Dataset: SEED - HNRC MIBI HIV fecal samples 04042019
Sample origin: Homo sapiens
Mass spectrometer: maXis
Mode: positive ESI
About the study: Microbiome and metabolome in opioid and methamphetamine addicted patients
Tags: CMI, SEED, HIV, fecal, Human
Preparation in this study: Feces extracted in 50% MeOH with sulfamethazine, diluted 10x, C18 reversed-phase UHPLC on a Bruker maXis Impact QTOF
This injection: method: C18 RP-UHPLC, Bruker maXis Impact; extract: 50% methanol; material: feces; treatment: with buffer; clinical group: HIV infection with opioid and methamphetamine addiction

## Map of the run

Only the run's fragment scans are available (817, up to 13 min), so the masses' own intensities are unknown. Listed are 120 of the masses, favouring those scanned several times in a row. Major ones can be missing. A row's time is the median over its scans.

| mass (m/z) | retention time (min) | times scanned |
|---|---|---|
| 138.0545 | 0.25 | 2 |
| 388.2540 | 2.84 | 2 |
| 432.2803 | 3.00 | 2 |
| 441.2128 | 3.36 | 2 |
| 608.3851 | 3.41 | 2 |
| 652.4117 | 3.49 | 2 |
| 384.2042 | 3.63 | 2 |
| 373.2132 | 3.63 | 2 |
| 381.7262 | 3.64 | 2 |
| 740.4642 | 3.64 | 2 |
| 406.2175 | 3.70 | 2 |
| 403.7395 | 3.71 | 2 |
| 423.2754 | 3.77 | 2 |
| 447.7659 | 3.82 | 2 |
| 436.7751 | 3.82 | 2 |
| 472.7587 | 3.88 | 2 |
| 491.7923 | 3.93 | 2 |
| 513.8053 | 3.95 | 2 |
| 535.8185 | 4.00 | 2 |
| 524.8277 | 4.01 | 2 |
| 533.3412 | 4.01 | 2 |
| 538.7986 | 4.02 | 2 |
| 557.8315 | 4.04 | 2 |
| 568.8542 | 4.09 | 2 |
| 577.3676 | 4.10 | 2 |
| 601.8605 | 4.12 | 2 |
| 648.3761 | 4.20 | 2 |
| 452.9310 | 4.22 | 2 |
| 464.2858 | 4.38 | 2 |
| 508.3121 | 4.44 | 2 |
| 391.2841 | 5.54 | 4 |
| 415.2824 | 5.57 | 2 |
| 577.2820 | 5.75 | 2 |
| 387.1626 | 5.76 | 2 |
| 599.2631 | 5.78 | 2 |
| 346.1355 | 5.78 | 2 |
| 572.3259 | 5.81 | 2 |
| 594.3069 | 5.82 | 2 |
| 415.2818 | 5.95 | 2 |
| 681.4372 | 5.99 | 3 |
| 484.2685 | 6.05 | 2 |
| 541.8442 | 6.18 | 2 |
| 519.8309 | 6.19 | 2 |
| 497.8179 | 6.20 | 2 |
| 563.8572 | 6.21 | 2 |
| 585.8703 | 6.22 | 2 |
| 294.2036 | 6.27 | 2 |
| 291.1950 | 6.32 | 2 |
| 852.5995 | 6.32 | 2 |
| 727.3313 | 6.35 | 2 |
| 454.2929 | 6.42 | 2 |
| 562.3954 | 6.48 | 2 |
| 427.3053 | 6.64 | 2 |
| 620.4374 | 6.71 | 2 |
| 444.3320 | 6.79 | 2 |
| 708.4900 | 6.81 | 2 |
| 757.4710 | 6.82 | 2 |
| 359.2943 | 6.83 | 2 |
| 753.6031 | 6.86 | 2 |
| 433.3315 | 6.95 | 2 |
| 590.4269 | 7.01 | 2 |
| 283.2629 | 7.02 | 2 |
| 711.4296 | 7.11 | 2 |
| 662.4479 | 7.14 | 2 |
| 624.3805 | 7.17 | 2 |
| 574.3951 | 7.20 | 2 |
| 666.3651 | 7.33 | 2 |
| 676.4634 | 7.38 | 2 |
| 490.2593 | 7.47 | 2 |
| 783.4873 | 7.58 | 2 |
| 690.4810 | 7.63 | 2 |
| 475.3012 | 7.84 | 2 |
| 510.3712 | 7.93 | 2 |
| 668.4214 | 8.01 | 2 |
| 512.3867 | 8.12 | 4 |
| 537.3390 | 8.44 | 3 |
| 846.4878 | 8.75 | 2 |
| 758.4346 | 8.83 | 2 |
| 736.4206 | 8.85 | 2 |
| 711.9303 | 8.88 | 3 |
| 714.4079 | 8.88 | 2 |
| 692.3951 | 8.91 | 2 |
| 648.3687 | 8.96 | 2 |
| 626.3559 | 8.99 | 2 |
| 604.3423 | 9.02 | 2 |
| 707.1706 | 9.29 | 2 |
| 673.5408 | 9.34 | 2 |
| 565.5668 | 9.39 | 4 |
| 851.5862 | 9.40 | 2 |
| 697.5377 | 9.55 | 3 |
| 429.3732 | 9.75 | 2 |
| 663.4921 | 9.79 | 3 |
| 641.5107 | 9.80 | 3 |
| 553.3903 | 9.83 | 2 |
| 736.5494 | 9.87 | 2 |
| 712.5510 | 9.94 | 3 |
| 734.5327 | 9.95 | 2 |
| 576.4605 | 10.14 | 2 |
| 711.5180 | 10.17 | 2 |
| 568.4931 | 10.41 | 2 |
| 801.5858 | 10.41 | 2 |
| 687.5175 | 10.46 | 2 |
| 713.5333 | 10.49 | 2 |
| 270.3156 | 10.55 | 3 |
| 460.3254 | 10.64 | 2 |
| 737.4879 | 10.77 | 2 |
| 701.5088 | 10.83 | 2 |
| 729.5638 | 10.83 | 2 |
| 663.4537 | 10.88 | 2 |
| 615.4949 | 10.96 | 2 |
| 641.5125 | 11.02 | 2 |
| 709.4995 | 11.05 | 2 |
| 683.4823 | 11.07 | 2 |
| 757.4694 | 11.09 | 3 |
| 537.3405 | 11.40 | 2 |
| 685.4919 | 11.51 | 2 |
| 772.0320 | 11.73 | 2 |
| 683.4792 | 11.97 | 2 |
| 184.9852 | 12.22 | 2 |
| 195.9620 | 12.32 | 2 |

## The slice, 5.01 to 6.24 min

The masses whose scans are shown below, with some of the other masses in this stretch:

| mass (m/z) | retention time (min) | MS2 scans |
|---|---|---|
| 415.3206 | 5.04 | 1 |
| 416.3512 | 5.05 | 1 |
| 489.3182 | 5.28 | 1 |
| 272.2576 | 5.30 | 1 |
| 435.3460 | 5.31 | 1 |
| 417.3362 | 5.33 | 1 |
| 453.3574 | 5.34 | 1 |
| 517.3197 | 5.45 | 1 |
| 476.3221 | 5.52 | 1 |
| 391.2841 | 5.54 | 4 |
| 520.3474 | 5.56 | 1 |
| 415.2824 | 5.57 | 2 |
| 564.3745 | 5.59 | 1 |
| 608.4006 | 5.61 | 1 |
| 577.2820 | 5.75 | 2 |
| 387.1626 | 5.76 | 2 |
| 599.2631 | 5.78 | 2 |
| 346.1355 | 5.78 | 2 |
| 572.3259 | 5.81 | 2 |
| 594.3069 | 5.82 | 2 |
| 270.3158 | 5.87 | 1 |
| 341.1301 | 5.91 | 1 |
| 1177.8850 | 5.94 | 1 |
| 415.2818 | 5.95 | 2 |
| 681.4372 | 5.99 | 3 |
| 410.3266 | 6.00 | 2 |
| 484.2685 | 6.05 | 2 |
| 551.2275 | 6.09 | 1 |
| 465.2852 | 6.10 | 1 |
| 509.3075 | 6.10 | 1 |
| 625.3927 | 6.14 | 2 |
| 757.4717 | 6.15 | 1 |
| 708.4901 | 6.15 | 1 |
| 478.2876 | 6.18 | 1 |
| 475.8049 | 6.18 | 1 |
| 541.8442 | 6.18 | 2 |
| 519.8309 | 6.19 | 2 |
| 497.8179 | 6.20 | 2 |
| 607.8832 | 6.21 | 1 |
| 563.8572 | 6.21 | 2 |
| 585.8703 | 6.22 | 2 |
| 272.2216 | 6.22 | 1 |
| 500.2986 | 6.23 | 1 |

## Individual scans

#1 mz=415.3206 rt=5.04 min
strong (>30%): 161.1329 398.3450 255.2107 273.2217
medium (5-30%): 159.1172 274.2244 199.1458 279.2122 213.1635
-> Ion C27H43O3+, likely [M+H]+ of C27H42O3; structure open.
Ranked candidates for C27H42O3 [M+H]+: C=C1CCC2(OC1)OC1CC3C4CCC5CC(O)CCC5(C)C4CCC3(C)C1C2C (22%); CC1COC23OC4CC5C6CCC7CC(O)CCC7(C)C6CCC5(C)C4C2(C)C3C1 (12%); none of these (66%)
Fragment ions: m/z 159.1172 C12H15+; m/z 161.1329 C12H17+; m/z 213.1635 C16H21+; m/z 255.2107 C19H27+; m/z 273.2217 C19H29O+

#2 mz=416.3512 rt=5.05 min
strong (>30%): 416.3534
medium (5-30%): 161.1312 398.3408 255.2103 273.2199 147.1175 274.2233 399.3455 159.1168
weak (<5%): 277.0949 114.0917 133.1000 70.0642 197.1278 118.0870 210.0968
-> Likely Tomatidine, CC1CCC2(NC1)OC1CC3C4CCC5CC(O)CCC5(C)C4CCC3(C)C1C2C (C27H45NO2, [M+H]+). This scan alone may not settle the call.
Ranked candidates for C27H45NO2 [M+H]+: Tomatidine, CC1CCC2(NC1)OC1CC3C4CCC5CC(O)CCC5(C)C4CCC3(C)C1C2C (74%); CC1=C(CCC(C)CN)OC2CC3C4CCC5CC(O)CCC5(C)C4CCC3(C)C12 (5%); none of these (21%)
Fragment ions: m/z 70.0642 C4H8N+; m/z 114.0917 C6H12NO+; m/z 118.0870 C5H12NO2+; m/z 133.1000 C10H13+; m/z 147.1175 C11H15+; m/z 159.1168 C12H15+; m/z 161.1312 C12H17+; m/z 255.2103 C19H27+; m/z 273.2199 C19H29O+; m/z 398.3408 C27H44NO+ (H2O lost); m/z 416.3534 C27H46NO2+ (precursor)

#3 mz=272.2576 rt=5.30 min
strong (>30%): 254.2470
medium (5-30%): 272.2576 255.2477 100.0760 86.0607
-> Ion C16H34NO2+, likely [M+H]+ of C16H33NO2; structure open.
Ranked candidates for C16H33NO2 [M+H]+: CCCCCCCCCCCCN1CCOC(O)C1 (in silico) (11%); none of these (89%)
Fragment ions: m/z 86.0607 C4H8NO+; m/z 100.0760 C5H10NO+; m/z 254.2470 C16H32NO+ (H2O lost); m/z 272.2576 C16H34NO2+ (precursor)

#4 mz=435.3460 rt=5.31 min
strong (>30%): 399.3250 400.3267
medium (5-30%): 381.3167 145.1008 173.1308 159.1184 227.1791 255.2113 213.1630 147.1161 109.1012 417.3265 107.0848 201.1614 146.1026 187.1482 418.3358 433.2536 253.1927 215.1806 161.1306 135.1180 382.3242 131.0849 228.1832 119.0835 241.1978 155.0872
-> Tentative composition C27H47O4+. Another ion of the same compound would help confirm this.
Fragment ions: m/z 107.0848 C8H11+; m/z 109.1012 C8H13+; m/z 131.0849 C10H11+; m/z 145.1008 C11H13+; m/z 147.1161 C11H15+; m/z 187.1482 C14H19+; m/z 213.1630 C16H21+; m/z 227.1791 C17H23+; m/z 399.3250 C27H43O2+ (2 H2O lost)

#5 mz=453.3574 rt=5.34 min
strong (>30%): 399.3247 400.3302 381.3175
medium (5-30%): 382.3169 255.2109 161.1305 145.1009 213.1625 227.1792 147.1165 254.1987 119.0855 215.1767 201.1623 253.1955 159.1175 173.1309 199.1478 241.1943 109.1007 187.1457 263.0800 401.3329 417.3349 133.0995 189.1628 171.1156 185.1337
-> Putatively 5beta-Bufol (C27H48O5, [M+H]+): CC(CCCC(C)(O)CO)C1CCC2C3C(O)CC4CC(O)CCC4(C)C3CC(O)C12C.
Fragment ions: m/z 109.1007 C8H13+; m/z 119.0855 C9H11+; m/z 145.1009 C11H13+; m/z 147.1165 C11H15+; m/z 159.1175 C12H15+; m/z 171.1156 C13H15+; m/z 189.1628 C14H21+; m/z 199.1478 C15H19+; m/z 213.1625 C16H21+; m/z 227.1792 C17H23+; m/z 241.1943 C18H25+; m/z 399.3247 C27H43O2+ (3 H2O lost); m/z 417.3349 C27H45O3+ (2 H2O lost)

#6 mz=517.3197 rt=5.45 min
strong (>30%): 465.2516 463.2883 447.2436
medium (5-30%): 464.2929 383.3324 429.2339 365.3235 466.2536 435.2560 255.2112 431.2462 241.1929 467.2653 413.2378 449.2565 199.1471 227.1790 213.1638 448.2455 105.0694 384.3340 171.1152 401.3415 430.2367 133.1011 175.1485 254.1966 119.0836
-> Ion formula C27H49O7S+; adduct and structure open. This scan alone may not settle the call.

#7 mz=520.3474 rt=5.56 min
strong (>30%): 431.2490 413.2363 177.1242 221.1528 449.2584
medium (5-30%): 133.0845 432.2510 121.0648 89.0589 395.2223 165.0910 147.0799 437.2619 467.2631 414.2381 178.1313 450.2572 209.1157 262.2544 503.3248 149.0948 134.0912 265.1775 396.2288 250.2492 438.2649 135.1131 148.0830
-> Tentative composition C26H50NO9+.

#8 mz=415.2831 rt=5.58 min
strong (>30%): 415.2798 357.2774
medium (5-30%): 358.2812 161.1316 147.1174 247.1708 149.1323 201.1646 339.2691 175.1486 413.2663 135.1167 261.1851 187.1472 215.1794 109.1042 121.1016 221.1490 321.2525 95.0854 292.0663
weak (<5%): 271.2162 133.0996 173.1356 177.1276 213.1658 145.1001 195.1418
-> [M+Na]+ of C24H40O4; probably ChenoDeoxyCholic acid, CC(CCC(=O)O)C1CCC2C3C(O)CC4CC(O)CCC4(C)C3CCC12C or a near isomer.
Fragment ions: m/z 95.0854 C7H11+; m/z 121.1016 C9H13+; m/z 135.1167 C10H15+; m/z 145.1001 C11H13+; m/z 147.1174 C11H15+; m/z 149.1323 C11H17+; m/z 161.1316 C12H17+; m/z 175.1486 C13H19+; m/z 177.1276 C12H17O+; m/z 187.1472 C14H19+; m/z 215.1794 C16H23+; m/z 261.1851 C17H25O2+; m/z 357.2774 C24H37O2+; m/z 415.2798 C24H40NaO4+ (precursor)

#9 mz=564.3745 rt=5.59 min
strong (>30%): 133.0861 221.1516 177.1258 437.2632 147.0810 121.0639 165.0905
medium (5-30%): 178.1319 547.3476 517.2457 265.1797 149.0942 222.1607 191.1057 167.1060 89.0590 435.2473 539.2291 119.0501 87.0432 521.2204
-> Ion C28H54NO10+, likely [M+NH4]+ of C28H50O10; structure open.

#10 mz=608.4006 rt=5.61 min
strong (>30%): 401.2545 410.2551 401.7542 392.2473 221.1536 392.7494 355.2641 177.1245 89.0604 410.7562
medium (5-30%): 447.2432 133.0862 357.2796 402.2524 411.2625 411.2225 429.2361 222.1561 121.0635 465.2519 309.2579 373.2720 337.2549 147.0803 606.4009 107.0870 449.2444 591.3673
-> Ion formula C30H58NO11+; adduct and structure open. This scan alone may not settle the call.

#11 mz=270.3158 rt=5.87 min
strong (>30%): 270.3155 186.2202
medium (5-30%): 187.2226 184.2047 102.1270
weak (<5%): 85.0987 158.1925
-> Ion formula C18H40N+; adduct and structure open. This scan alone may not settle the call.
Fragment ions: m/z 102.1270 C6H16N+; m/z 184.2047 C12H26N+ (C6H14 lost); m/z 186.2202 C12H28N+ (C6H12 lost); m/z 270.3155 C18H40N+ (precursor)

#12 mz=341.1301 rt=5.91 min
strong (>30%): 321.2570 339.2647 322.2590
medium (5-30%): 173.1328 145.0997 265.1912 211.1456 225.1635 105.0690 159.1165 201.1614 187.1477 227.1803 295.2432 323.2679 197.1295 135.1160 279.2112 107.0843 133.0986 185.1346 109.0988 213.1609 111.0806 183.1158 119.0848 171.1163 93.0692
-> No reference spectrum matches. No confident formula. Small ions: 171.1163 C13H15+, 159.1165 C12H15+, 135.1160 C10H15+, 119.0848 C9H11+, 111.0806 C7H11O+, 93.0692 C7H9+.

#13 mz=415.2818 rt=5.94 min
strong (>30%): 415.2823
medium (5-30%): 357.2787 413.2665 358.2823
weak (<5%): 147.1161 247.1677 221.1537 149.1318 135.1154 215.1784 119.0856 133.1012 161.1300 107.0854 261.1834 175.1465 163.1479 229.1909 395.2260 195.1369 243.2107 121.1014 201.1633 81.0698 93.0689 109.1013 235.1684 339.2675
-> Formula C24H40O4, ion [M+Na]+. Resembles Deoxycholic acid (CC(CCC(=O)O)C1CCC2C3CCC4CC(O)CCC4(C)C3CC(O)C12C) but not peak for peak; possibly an isomer. Could also be ChenoDeoxyCholic acid (CC(CCC(=O)O)C1CCC2C3C(O)CC4CC(O)CCC4(C)C3CCC12C).
Fragment ions: m/z 107.0854 C8H11+; m/z 109.1013 C8H13+; m/z 119.0856 C9H11+; m/z 121.1014 C9H13+; m/z 133.1012 C10H13+; m/z 147.1161 C11H15+; m/z 149.1318 C11H17+; m/z 163.1479 C12H19+; m/z 195.1369 C12H19O2+; m/z 201.1633 C15H21+; m/z 215.1784 C16H23+; m/z 221.1537 C14H21O2+; m/z 235.1684 C15H23O2+; m/z 243.2107 C18H27+; m/z 261.1834 C17H25O2+; m/z 339.2675 C24H35O+; m/z 357.2787 C24H37O2+; m/z 415.2823 C24H40NaO4+ (precursor)

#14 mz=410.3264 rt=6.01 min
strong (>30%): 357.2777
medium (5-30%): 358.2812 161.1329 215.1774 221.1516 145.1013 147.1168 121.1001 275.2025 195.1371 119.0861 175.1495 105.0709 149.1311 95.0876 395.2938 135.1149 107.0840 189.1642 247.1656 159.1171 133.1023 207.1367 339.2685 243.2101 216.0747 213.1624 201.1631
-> Elutes with scan 13, and together they fit one molecule, C24H40O4, as [M+Na]+ there and [M+NH4]+ here. The ion is then C24H44NO4+.
Ranked candidates for C24H40O4 [M+NH4]+: Hyodeoxycholic acid, CC(CCC(=O)O)C1CCC2C3CC(O)C4CC(O)CCC4(C)C3CCC12C (28%); Deoxycholic acid, CC(CCC(=O)O)C1CCC2C3CCC4CC(O)CCC4(C)C3CC(O)C12C (5%); Isodeoxycholic acid, CC(CCC(=O)O)C1CCC2C3C(O)CC4CCCCC4(C)C3CC(O)C12C (3%); CC(CCC(=O)O)C1CCC2C3CCC4CC(O)CCC4(CO)C3CCC12C (3%); none of these (61%)
Fragment ions: m/z 119.0861 C9H11+; m/z 121.1001 C9H13+; m/z 145.1013 C11H13+; m/z 147.1168 C11H15+; m/z 159.1171 C12H15+; m/z 161.1329 C12H17+; m/z 189.1642 C14H21+; m/z 195.1371 C12H19O2+; m/z 201.1631 C15H21+; m/z 207.1367 C13H19O2+; m/z 213.1624 C16H21+; m/z 339.2685 C24H35O+; m/z 357.2777 C24H37O2+ (2 H2O + NH3 lost)

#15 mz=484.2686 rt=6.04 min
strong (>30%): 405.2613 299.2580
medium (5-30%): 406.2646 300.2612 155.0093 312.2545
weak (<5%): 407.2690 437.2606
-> Ion formula C21H43NO9P+; adduct and structure open.

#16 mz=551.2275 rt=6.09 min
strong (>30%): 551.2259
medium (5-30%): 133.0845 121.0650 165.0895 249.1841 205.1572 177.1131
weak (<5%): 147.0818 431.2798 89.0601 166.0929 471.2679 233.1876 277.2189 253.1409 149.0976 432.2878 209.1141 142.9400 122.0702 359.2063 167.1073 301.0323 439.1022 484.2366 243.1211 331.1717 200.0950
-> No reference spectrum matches. No confident formula. Small ions: 121.0650 C8H9O+, 89.0601 C4H9O2+.

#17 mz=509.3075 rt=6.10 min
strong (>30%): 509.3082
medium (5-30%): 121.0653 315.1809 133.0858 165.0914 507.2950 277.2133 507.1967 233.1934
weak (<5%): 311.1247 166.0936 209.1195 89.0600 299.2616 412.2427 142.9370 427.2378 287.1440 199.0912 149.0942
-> Tentative composition C26H46NaO8+. Another ion of the same compound would help confirm this.

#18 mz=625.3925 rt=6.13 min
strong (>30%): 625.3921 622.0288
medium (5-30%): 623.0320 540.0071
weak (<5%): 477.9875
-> Tentative composition C34H57O10+. The call may need more than this one scan.

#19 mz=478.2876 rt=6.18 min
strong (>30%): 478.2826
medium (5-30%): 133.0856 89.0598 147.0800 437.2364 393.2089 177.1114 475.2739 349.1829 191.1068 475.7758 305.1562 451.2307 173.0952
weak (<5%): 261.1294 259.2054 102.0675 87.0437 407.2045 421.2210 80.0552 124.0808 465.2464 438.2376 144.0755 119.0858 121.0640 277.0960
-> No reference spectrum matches. No confident formula. Small ions: 133.0856 C6H13O3+, 119.0858 C9H11+, 89.0598 C4H9O2+, 87.0437 C4H7O2+.

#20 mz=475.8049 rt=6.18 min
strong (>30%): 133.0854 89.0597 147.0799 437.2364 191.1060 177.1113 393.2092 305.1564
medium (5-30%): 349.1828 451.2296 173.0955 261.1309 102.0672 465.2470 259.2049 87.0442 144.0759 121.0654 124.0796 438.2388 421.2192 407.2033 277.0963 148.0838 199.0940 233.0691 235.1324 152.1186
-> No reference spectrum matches. No confident formula. Small ions: 144.0759 C5H10N3O2+, 133.0854 C6H13O3+, 89.0597 C4H9O2+, 87.0442 C4H7O2+.

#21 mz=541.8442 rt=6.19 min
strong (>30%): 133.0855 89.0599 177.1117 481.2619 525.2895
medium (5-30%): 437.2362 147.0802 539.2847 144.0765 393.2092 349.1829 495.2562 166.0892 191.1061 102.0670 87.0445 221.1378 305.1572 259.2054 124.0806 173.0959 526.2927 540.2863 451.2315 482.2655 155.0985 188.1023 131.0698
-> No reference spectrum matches. No confident formula. Small ions: 144.0765 C5H10N3O2+, 133.0855 C6H13O3+, 131.0698 C6H11O3+, 89.0599 C4H9O2+, 87.0445 C4H7O2+.

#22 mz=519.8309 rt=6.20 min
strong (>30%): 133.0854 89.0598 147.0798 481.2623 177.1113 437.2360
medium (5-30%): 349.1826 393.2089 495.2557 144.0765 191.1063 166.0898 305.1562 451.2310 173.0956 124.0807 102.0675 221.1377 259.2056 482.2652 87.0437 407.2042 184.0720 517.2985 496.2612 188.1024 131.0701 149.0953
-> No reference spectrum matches. No confident formula. Small ions: 144.0765 C5H10N3O2+, 133.0854 C6H13O3+, 131.0701 C6H11O3+, 89.0598 C4H9O2+, 87.0437 C4H7O2+.

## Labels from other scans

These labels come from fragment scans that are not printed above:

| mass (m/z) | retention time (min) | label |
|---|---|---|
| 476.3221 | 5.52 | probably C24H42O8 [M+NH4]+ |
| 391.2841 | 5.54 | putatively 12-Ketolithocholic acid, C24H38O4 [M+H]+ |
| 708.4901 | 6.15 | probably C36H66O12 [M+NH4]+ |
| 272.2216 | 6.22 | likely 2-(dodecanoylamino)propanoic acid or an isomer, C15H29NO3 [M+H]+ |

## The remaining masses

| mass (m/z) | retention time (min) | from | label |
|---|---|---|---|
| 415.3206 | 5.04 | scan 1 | probably C27H42O3 [M+H]+ |
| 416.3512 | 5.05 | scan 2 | likely Tomatidine, C27H45NO2 [M+H]+ |
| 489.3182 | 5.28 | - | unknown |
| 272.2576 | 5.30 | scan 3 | probably C16H33NO2 [M+H]+ |
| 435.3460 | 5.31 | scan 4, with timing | probably [M+H-H2O]+ of the molecule that gives 453.3574 (putatively 5beta-Bufol) |
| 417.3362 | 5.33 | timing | probably [M+H-2H2O]+ of the molecule that gives 453.3574 (putatively 5beta-Bufol) |
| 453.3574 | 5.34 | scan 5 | putatively 5beta-Bufol, C27H48O5 [M+H]+ |
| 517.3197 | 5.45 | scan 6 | probably C27H49O7S+ |
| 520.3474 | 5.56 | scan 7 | tentatively C26H50NO9+ |
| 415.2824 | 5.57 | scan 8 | likely ChenoDeoxyCholic acid or an isomer, C24H40O4 [M+Na]+ |
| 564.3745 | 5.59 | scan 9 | probably C28H50O10 [M+NH4]+ |
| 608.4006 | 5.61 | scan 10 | probably C30H58NO11+ |
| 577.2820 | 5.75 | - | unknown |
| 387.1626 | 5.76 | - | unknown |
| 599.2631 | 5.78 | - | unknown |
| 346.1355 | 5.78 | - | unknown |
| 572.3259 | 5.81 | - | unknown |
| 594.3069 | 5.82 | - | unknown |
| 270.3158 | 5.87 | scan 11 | probably C18H40N+ |
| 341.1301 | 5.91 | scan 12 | unknown |
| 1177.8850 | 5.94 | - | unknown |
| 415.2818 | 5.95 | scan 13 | tentatively Deoxycholic acid or an isomer, C24H40O4 [M+Na]+ |
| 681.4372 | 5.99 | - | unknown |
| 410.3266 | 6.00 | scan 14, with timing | probably [M+NH4]+ of the molecule that gives 415.2818 (tentatively Deoxycholic acid or an isomer) |
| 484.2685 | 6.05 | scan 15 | probably C21H43NO9P+ |
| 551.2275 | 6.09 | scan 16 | unknown |
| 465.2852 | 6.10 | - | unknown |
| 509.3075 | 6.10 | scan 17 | tentatively C26H46NaO8+ |
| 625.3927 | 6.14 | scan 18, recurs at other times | tentatively C34H57O10+ (perhaps background, or a peak's tail) |
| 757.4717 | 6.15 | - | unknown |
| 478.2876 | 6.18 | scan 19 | unknown |
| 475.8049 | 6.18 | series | likely an ethoxylated polymer, one of a series 44.026 Da apart in neutral mass |
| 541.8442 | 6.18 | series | likely an ethoxylated polymer, one of a series 44.026 Da apart in neutral mass |
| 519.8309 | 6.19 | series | likely an ethoxylated polymer, one of a series 44.026 Da apart in neutral mass |
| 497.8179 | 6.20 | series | likely an ethoxylated polymer, one of a series 44.026 Da apart in neutral mass |
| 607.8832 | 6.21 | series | likely an ethoxylated polymer, one of a series 44.026 Da apart in neutral mass |
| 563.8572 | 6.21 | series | likely an ethoxylated polymer, one of a series 44.026 Da apart in neutral mass |
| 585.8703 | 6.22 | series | likely an ethoxylated polymer, one of a series 44.026 Da apart in neutral mass |
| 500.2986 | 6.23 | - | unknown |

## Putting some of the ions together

- At 5.34 min, 3 masses probably come from one molecule, putatively 5beta-Bufol (C27H48O5): 453.3574 [M+H]+, 435.3460 [M+H-H2O]+ and 417.3362 [M+H-2H2O]+.
- At 5.95 min, 2 masses probably come from one molecule, tentatively Deoxycholic acid or an isomer (C24H40O4): 415.2818 [M+Na]+ and 410.3266 [M+NH4]+.